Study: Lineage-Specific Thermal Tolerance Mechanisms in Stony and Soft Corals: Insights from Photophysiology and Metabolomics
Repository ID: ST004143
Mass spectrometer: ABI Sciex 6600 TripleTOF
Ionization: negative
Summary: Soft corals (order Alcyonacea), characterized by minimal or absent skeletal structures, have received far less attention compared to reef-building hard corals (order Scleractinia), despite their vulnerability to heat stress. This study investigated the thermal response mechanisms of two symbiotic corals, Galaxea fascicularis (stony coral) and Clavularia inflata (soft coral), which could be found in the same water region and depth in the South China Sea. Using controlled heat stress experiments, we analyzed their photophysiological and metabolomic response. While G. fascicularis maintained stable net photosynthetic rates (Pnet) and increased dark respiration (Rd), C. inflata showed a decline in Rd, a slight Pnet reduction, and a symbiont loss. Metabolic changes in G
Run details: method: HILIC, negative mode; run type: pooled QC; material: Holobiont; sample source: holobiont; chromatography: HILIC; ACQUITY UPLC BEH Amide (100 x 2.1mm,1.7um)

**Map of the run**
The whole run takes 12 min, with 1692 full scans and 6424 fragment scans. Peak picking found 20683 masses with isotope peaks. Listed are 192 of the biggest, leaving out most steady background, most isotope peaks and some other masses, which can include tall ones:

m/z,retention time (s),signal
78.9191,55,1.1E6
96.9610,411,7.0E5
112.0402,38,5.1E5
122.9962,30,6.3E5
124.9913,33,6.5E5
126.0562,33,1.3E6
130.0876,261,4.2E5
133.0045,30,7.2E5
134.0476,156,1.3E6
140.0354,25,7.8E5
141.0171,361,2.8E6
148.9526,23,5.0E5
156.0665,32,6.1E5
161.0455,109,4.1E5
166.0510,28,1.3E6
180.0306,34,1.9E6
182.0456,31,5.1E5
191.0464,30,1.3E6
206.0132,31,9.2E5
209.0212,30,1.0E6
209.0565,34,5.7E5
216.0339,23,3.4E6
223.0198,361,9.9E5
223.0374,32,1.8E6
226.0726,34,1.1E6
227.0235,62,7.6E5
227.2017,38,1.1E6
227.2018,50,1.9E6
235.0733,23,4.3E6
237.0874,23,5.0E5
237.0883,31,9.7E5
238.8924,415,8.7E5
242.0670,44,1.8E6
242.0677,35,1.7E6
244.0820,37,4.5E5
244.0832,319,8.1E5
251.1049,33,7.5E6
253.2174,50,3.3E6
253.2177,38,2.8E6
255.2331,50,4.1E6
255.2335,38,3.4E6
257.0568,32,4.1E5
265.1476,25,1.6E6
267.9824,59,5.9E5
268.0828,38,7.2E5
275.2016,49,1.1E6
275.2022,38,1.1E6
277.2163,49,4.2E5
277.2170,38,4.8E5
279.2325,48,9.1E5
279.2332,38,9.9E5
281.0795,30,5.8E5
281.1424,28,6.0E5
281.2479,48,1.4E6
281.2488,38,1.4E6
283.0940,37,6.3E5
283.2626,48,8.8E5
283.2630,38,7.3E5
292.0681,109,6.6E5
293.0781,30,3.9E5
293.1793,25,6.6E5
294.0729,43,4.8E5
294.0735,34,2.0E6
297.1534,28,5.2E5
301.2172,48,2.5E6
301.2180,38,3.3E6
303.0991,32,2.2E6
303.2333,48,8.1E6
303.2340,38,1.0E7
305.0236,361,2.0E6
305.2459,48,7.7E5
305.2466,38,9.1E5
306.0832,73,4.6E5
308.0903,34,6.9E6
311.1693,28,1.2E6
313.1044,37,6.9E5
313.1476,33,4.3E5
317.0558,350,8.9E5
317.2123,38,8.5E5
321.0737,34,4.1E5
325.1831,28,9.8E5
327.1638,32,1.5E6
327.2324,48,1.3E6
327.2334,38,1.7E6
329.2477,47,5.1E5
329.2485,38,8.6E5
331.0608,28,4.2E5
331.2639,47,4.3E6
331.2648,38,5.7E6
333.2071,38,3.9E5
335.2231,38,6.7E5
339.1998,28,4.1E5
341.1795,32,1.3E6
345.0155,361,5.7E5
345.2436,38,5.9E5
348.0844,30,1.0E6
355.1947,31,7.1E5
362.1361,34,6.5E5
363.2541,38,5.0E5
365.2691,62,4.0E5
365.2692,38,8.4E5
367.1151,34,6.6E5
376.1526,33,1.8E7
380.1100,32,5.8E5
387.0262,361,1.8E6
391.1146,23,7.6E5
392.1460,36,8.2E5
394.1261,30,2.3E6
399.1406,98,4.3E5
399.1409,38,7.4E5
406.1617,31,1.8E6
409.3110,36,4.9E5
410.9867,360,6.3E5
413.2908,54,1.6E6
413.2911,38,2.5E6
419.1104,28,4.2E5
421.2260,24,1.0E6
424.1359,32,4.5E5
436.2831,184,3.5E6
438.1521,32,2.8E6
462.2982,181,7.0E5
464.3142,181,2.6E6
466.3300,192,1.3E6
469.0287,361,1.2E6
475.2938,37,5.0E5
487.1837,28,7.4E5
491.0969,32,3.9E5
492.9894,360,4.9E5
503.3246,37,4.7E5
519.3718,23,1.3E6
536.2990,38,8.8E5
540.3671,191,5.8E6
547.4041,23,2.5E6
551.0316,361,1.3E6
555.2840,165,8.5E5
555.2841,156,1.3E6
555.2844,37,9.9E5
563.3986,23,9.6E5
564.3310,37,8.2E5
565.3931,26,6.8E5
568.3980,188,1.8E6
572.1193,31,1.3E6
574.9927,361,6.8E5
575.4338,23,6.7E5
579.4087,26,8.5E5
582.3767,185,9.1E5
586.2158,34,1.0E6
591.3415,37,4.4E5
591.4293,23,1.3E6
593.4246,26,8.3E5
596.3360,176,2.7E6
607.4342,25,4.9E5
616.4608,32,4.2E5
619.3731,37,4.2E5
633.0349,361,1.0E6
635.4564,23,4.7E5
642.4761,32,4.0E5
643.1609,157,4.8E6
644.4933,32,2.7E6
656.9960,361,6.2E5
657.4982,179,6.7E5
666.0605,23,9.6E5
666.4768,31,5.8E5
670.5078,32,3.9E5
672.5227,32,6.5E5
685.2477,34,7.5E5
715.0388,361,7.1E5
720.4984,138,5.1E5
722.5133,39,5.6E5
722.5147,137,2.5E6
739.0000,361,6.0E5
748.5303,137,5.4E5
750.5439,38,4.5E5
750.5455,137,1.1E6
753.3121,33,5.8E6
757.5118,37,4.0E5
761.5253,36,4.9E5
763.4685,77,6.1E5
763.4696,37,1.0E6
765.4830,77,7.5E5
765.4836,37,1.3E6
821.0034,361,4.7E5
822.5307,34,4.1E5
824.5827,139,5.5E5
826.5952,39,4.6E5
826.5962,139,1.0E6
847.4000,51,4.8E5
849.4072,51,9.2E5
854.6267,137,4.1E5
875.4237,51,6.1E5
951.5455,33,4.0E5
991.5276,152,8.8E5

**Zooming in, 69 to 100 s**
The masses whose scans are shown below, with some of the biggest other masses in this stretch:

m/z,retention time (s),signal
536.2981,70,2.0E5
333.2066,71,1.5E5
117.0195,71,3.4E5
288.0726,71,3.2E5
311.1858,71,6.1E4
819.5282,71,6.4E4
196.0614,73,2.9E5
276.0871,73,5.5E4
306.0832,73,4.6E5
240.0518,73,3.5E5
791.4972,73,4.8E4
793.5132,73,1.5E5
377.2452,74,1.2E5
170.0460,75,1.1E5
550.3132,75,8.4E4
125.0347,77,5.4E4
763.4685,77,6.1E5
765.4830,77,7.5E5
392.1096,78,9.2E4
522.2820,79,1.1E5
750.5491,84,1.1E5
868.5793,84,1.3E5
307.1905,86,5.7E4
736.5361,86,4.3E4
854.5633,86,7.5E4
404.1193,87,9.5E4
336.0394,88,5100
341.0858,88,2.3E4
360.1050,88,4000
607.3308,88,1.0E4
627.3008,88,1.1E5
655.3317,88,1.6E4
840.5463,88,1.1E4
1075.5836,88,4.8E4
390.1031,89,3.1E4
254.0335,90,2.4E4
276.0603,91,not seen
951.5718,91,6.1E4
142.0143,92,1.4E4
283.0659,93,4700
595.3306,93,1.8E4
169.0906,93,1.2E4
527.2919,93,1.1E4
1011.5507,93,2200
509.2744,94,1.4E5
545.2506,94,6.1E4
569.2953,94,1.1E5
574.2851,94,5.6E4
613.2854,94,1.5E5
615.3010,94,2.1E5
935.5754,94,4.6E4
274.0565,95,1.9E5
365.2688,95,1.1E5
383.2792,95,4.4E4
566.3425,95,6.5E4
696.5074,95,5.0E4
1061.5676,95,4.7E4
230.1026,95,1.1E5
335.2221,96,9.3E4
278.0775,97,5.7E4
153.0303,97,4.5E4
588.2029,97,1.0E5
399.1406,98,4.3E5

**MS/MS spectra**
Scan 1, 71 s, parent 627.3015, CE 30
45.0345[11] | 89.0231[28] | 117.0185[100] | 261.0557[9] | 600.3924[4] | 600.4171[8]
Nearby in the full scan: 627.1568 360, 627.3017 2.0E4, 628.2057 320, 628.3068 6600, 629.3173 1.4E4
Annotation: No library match. Tentative formulas, best first: C31H47O13-, score 0.34. Fragments with one fitting formula: 89.0231 C3H5O3-, 45.0345 C2H5O-.

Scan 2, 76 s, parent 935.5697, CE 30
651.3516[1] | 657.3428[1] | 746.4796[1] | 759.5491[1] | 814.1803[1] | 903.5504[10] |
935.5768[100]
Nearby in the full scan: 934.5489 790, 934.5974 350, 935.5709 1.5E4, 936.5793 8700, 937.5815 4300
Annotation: Best ion formula, uncertain: C48H89O13P2-. A better scan would help confirm this.
Assigned peaks:
- 935.5768 C48H89O13P2- (precursor)
- 903.5504 C47H85O12P2-
Possible structures for C48H90O13P2 [M-H]- (probability):
- CCCCCC=CCC=CCC=CCCCCC(=O)OCC(COP(=O)(O)OCC(O)COP(=O)(O)O)OC(=O)CCCCCCCCCCCCCCCCCCCCCCC 0.18
- CCCCCC=CCC=CCC=CCCCCC(=O)OC(COC(=O)CCCCCCCCCCCCCCCCCCCCCCC)COP(=O)(O)OCC(O)COP(=O)(O)O 0.05
- CCCCCC=CCC=CCC=CCCCCCCCCC(=O)OCC(COP(=O)(O)OCC(O)COP(=O)(O)O)OC(=O)CCCCCCCCCCCCCCCCCCC 0.03
- other 0.74

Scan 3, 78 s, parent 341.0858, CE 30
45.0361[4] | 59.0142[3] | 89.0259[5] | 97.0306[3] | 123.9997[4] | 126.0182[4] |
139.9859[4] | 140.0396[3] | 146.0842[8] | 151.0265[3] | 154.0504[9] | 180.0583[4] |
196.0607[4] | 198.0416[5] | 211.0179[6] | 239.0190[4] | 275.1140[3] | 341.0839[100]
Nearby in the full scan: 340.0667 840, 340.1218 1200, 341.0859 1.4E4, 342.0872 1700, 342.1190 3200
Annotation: Composition C11H21N2O6S2-; not identified further. Likely class: Carboxylic acids and derivatives. A better scan would help confirm this.
Assigned peaks:
- 341.0839 C11H21N2O6S2- (precursor)
- 211.0179 C8H7N2O3S-
- 196.0607 C9H10NO4-
- 154.0504 C7H8NO3-
- 151.0265 C5H11OS2-
- 140.0396 C3H10NO3S-
- 126.0182 C5H4NO3-
- 97.0306 C5H5O2-
- 59.0142 C2H3O2-

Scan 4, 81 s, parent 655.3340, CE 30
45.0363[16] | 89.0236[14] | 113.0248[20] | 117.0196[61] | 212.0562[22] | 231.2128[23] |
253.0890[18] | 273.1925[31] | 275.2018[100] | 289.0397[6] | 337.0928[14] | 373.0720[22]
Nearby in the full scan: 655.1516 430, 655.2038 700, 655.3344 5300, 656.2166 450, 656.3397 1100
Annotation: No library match. No formula scored well. Fragments with one fitting formula: 113.0248 C5H5O3-, 89.0236 C3H5O3-.

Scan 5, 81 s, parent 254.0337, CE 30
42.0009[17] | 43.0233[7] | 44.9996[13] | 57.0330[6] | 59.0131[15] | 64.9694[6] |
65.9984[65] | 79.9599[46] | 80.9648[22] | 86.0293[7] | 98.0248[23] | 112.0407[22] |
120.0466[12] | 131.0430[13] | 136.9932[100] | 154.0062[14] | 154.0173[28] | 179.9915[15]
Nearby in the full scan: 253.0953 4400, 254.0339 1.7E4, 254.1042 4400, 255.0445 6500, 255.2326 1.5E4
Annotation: C7H12NO7S-; most likely C7H13NO7S as [M-H]-. No structure assigned.
Assigned peaks:
- 154.0173 C3H8NO4S-
- 120.0466 C7H6NO-
- 112.0407 C5H6NO2-
- 98.0248 C4H4NO2-
- 65.9984 C3NO-
- 64.9694 HO2S-
- 59.0131 C2H3O2-
- 57.0330 C3H5O-
- 44.9996 CHO2-

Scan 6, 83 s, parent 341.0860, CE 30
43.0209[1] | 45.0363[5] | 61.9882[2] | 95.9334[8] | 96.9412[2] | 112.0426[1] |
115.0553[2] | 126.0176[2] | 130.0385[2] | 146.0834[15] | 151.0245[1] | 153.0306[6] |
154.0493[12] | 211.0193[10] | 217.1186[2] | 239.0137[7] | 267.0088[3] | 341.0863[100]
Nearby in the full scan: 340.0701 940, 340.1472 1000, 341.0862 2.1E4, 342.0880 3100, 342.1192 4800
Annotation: Composition C11H21N2O6S2-; not identified further. Likely class: Carboxylic acids and derivatives. A better scan would help confirm this.
Assigned peaks:
- 341.0863 C11H21N2O6S2- (precursor)
- 267.0088 C7H11N2O5S2-
- 239.0137 C6H11N2O4S2-
- 217.1186 C9H17N2O4-
- 154.0493 C7H8NO3-
- 153.0306 C6H5N2O3-
- 146.0834 C6H12NO3-
- 115.0553 C9H7-
- 96.9412 HO2S2-

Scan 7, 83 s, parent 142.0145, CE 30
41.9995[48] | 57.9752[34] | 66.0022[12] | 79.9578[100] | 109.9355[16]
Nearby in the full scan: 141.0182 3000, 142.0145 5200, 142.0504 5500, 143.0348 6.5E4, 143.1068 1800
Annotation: Best ion formula, uncertain: C5H4NO4-. A better scan would help confirm this. Some main peaks are unassigned, so the spectrum may be mixed. The spectrum may be mixed.

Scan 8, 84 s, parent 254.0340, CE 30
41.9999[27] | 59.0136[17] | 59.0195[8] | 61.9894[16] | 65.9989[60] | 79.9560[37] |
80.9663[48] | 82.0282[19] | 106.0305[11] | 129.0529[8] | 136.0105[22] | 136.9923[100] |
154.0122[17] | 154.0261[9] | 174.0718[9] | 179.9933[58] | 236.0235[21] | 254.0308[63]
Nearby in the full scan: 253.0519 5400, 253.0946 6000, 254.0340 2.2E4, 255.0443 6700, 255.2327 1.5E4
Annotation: Best ion formula, uncertain: C7H12NO7S-. A better scan would help confirm this.
Assigned peaks:
- 254.0308 C7H12NO7S- (precursor)
- 236.0235 C7H10NO6S-
- 136.9923 C3H5O4S-
- 106.0305 C6H4NO-
- 82.0282 C4H4NO-
- 80.9663 HO3S-
- 65.9989 C3NO-
- 59.0136 C2H3O2-
- 41.9999 CNO-

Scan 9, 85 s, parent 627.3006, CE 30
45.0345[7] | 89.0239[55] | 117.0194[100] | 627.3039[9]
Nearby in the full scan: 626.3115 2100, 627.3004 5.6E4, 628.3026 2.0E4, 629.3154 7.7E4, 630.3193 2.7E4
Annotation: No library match. No formula scored well. Fragments with one fitting formula: 89.0239 C3H5O3-, 45.0345 C2H5O-.

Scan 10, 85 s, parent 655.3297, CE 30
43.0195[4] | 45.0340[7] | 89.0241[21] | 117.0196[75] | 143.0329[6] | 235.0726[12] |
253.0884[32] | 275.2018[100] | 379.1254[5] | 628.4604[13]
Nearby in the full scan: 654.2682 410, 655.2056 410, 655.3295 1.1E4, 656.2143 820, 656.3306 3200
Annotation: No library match. No formula scored well. Fragments with one fitting formula: 89.0241 C3H5O3-, 45.0340 C2H5O-.

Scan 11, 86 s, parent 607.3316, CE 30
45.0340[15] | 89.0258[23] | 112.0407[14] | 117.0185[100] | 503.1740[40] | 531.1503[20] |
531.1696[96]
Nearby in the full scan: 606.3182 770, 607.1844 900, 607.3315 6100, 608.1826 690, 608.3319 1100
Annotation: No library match. No formula scored well. Fragments with one fitting formula: 112.0407 C5H6NO2-, 45.0340 C2H5O-.

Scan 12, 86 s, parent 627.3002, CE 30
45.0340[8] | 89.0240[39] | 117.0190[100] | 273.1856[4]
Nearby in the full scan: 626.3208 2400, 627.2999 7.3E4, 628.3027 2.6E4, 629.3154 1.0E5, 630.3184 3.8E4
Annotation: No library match. Tentative formulas, best first: C31H47O13-, score 0.38. Fragments with one fitting formula: 89.0240 C3H5O3-, 45.0340 C2H5O-.

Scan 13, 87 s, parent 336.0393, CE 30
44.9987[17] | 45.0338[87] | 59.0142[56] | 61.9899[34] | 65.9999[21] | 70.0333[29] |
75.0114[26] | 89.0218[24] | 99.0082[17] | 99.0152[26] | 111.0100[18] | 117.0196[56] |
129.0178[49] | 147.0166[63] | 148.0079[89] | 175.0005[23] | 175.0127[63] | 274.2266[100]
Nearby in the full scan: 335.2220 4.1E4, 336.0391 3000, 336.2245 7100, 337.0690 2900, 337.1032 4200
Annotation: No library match. No formula scored well. Fragments with one fitting formula: 59.0142 C2H3O2-, 45.0338 C2H5O-. The spectrum may be mixed.

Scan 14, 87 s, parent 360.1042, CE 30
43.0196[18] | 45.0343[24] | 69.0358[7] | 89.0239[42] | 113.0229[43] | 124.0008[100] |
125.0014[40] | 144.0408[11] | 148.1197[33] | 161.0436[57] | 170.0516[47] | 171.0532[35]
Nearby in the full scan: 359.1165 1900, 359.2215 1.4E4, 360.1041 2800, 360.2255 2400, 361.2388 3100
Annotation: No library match. No formula scored well. Fragments with one fitting formula: 89.0239 C3H5O3-, 69.0358 C4H5O-, 45.0343 C2H5O-, 43.0196 C2H3O-. The spectrum may be mixed.

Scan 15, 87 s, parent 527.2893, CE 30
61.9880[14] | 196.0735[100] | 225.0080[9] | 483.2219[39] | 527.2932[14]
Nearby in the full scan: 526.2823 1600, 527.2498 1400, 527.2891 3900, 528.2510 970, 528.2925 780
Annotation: Best ion formula, uncertain: C27H43O10-. Another ion of the same compound would help confirm this.
Assigned peaks:
- 483.2219 C24H35O10-

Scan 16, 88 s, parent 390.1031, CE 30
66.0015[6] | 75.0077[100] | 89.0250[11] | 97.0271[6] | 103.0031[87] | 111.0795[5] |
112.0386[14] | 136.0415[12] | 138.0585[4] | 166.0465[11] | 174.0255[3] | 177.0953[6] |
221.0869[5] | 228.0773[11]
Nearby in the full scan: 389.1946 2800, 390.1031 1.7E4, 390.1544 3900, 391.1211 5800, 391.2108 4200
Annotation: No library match. No formula scored well. Fragments with one fitting formula: 103.0031 C3H3O4-, 75.0077 C2H3O3-.

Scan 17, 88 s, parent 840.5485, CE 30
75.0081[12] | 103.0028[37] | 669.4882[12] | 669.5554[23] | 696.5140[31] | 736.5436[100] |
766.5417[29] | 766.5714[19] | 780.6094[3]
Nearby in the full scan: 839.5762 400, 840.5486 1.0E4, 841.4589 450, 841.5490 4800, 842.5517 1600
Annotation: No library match. No formula scored well. Mass differences fit C2H2O3 to 766.5417. Fragments with one fitting formula: 103.0028 C3H3O4-, 75.0081 C2H3O3-.

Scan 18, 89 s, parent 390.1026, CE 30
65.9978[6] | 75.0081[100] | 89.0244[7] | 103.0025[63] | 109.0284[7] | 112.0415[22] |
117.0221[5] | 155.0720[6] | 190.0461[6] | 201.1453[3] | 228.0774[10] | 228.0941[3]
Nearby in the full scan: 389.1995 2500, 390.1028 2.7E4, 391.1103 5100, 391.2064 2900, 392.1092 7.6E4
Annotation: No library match. Tentative formulas, best first: C19H20NO6S-, score 0.43. Fragments with one fitting formula: 112.0415 C5H6NO2-, 103.0025 C3H3O4-, 89.0244 C3H5O3-, 75.0081 C2H3O3-.

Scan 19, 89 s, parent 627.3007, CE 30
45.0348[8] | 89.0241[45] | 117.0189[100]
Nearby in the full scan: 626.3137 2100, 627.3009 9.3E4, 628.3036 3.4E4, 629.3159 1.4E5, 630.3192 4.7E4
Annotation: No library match. No formula scored well. Fragments with one fitting formula: 89.0241 C3H5O3-, 45.0348 C2H5O-.

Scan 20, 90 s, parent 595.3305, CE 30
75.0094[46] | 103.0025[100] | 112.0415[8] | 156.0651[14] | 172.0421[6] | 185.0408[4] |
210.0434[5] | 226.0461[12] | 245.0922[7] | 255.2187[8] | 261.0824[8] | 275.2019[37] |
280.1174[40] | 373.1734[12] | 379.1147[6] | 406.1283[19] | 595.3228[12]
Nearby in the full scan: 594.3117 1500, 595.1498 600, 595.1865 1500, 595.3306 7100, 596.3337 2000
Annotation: Best ion formula, uncertain: C28H52O11P-. Another ion of the same compound would help confirm this.
Assigned peaks:
- 595.3228 C28H52O11P- (precursor)
- 379.1147 C15H24O9P-
- 275.2019 C18H27O2-
- 245.0922 C11H18O4P-
- 103.0025 C3H3O4-
- 75.0094 C2H3O3-

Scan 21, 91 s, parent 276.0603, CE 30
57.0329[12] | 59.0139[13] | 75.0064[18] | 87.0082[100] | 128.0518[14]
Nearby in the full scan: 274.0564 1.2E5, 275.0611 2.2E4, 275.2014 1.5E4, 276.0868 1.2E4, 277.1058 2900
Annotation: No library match. No formula scored well. Fragments with one fitting formula: 87.0082 C3H3O3-, 59.0139 C2H3O2-, 57.0329 C3H5O-.

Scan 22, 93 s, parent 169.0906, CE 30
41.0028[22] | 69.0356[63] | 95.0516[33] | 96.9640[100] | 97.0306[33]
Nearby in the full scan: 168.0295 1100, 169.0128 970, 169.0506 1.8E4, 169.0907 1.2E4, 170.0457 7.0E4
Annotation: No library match. No formula scored well. The spectrum may be mixed.

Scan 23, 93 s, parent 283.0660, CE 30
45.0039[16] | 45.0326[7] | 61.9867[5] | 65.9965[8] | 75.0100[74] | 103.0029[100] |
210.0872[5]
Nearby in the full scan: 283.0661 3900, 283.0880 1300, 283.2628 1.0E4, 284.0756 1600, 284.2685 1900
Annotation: Best ion formula, uncertain: C13H15O5S-. Another ion of the same compound would help confirm this. The spectrum may be mixed.
Assigned peaks:
- 103.0029 C3H3O4-
- 75.0100 C2H3O3-

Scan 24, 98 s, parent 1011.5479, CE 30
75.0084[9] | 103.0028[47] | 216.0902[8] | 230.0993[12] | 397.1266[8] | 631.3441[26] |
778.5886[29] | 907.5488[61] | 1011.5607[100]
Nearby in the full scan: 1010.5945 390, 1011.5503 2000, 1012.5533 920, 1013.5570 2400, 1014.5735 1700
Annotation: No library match. No formula scored well. Fragments with one fitting formula: 103.0028 C3H3O4-, 75.0084 C2H3O3-.

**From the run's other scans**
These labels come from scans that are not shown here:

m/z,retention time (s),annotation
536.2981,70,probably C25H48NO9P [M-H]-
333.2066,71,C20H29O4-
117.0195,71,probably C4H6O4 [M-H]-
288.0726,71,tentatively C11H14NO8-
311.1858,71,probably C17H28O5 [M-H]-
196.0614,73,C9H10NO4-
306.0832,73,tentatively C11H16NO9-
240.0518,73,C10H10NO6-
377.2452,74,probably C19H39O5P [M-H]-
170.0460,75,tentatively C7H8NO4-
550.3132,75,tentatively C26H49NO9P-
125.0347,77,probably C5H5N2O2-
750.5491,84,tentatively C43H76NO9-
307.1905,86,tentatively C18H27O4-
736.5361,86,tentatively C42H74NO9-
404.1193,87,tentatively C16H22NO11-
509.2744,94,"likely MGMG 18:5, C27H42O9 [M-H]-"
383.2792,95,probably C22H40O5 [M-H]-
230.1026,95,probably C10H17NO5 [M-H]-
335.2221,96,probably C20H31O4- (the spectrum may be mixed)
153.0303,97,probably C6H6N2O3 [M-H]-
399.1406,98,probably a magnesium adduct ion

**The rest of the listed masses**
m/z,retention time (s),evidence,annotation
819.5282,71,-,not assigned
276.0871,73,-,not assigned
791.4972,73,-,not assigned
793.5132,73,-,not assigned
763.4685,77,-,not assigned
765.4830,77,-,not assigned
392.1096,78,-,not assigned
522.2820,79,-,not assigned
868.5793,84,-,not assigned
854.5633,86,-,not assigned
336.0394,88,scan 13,not assigned
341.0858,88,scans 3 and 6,probably C11H21N2O6S2-
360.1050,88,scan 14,not assigned
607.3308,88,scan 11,not assigned
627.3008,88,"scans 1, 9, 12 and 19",not assigned
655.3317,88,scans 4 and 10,not assigned
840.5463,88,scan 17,not assigned
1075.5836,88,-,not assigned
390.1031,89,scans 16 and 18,not assigned
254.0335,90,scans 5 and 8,probably C7H13NO7S [M-H]-
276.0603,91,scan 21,not assigned
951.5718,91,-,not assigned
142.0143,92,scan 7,tentatively C5H4NO4- (the spectrum may be mixed)
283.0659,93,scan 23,tentatively C13H15O5S- (the spectrum may be mixed)
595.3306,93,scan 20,tentatively C28H52O11P-
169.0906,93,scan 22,not assigned
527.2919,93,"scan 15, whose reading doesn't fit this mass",not assigned
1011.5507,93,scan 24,not assigned
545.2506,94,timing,probably [M+Cl]- of the molecule that gives 509.2744 (likely MGMG 18:5)
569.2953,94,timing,probably [M+CH3COO]- of the molecule that gives 509.2744 (likely MGMG 18:5)
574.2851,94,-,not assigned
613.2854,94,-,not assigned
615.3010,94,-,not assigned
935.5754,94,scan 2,tentatively C48H89O13P2-
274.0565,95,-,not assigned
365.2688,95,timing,probably [M-H-H2O]- of the molecule that gives 383.2792 (C22H40O5)
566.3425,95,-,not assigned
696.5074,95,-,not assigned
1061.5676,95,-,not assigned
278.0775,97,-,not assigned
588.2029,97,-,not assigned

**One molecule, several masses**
- At 94 s, 3 masses probably come from one molecule, likely MGMG 18:5 (C27H42O9): 509.2744 [M-H]-, 569.2953 [M+CH3COO]- and 545.2506 [M+Cl]-.
- At 95 s, 2 masses probably come from one molecule, C22H40O5: 383.2792 [M-H]- and 365.2688 [M-H-H2O]-.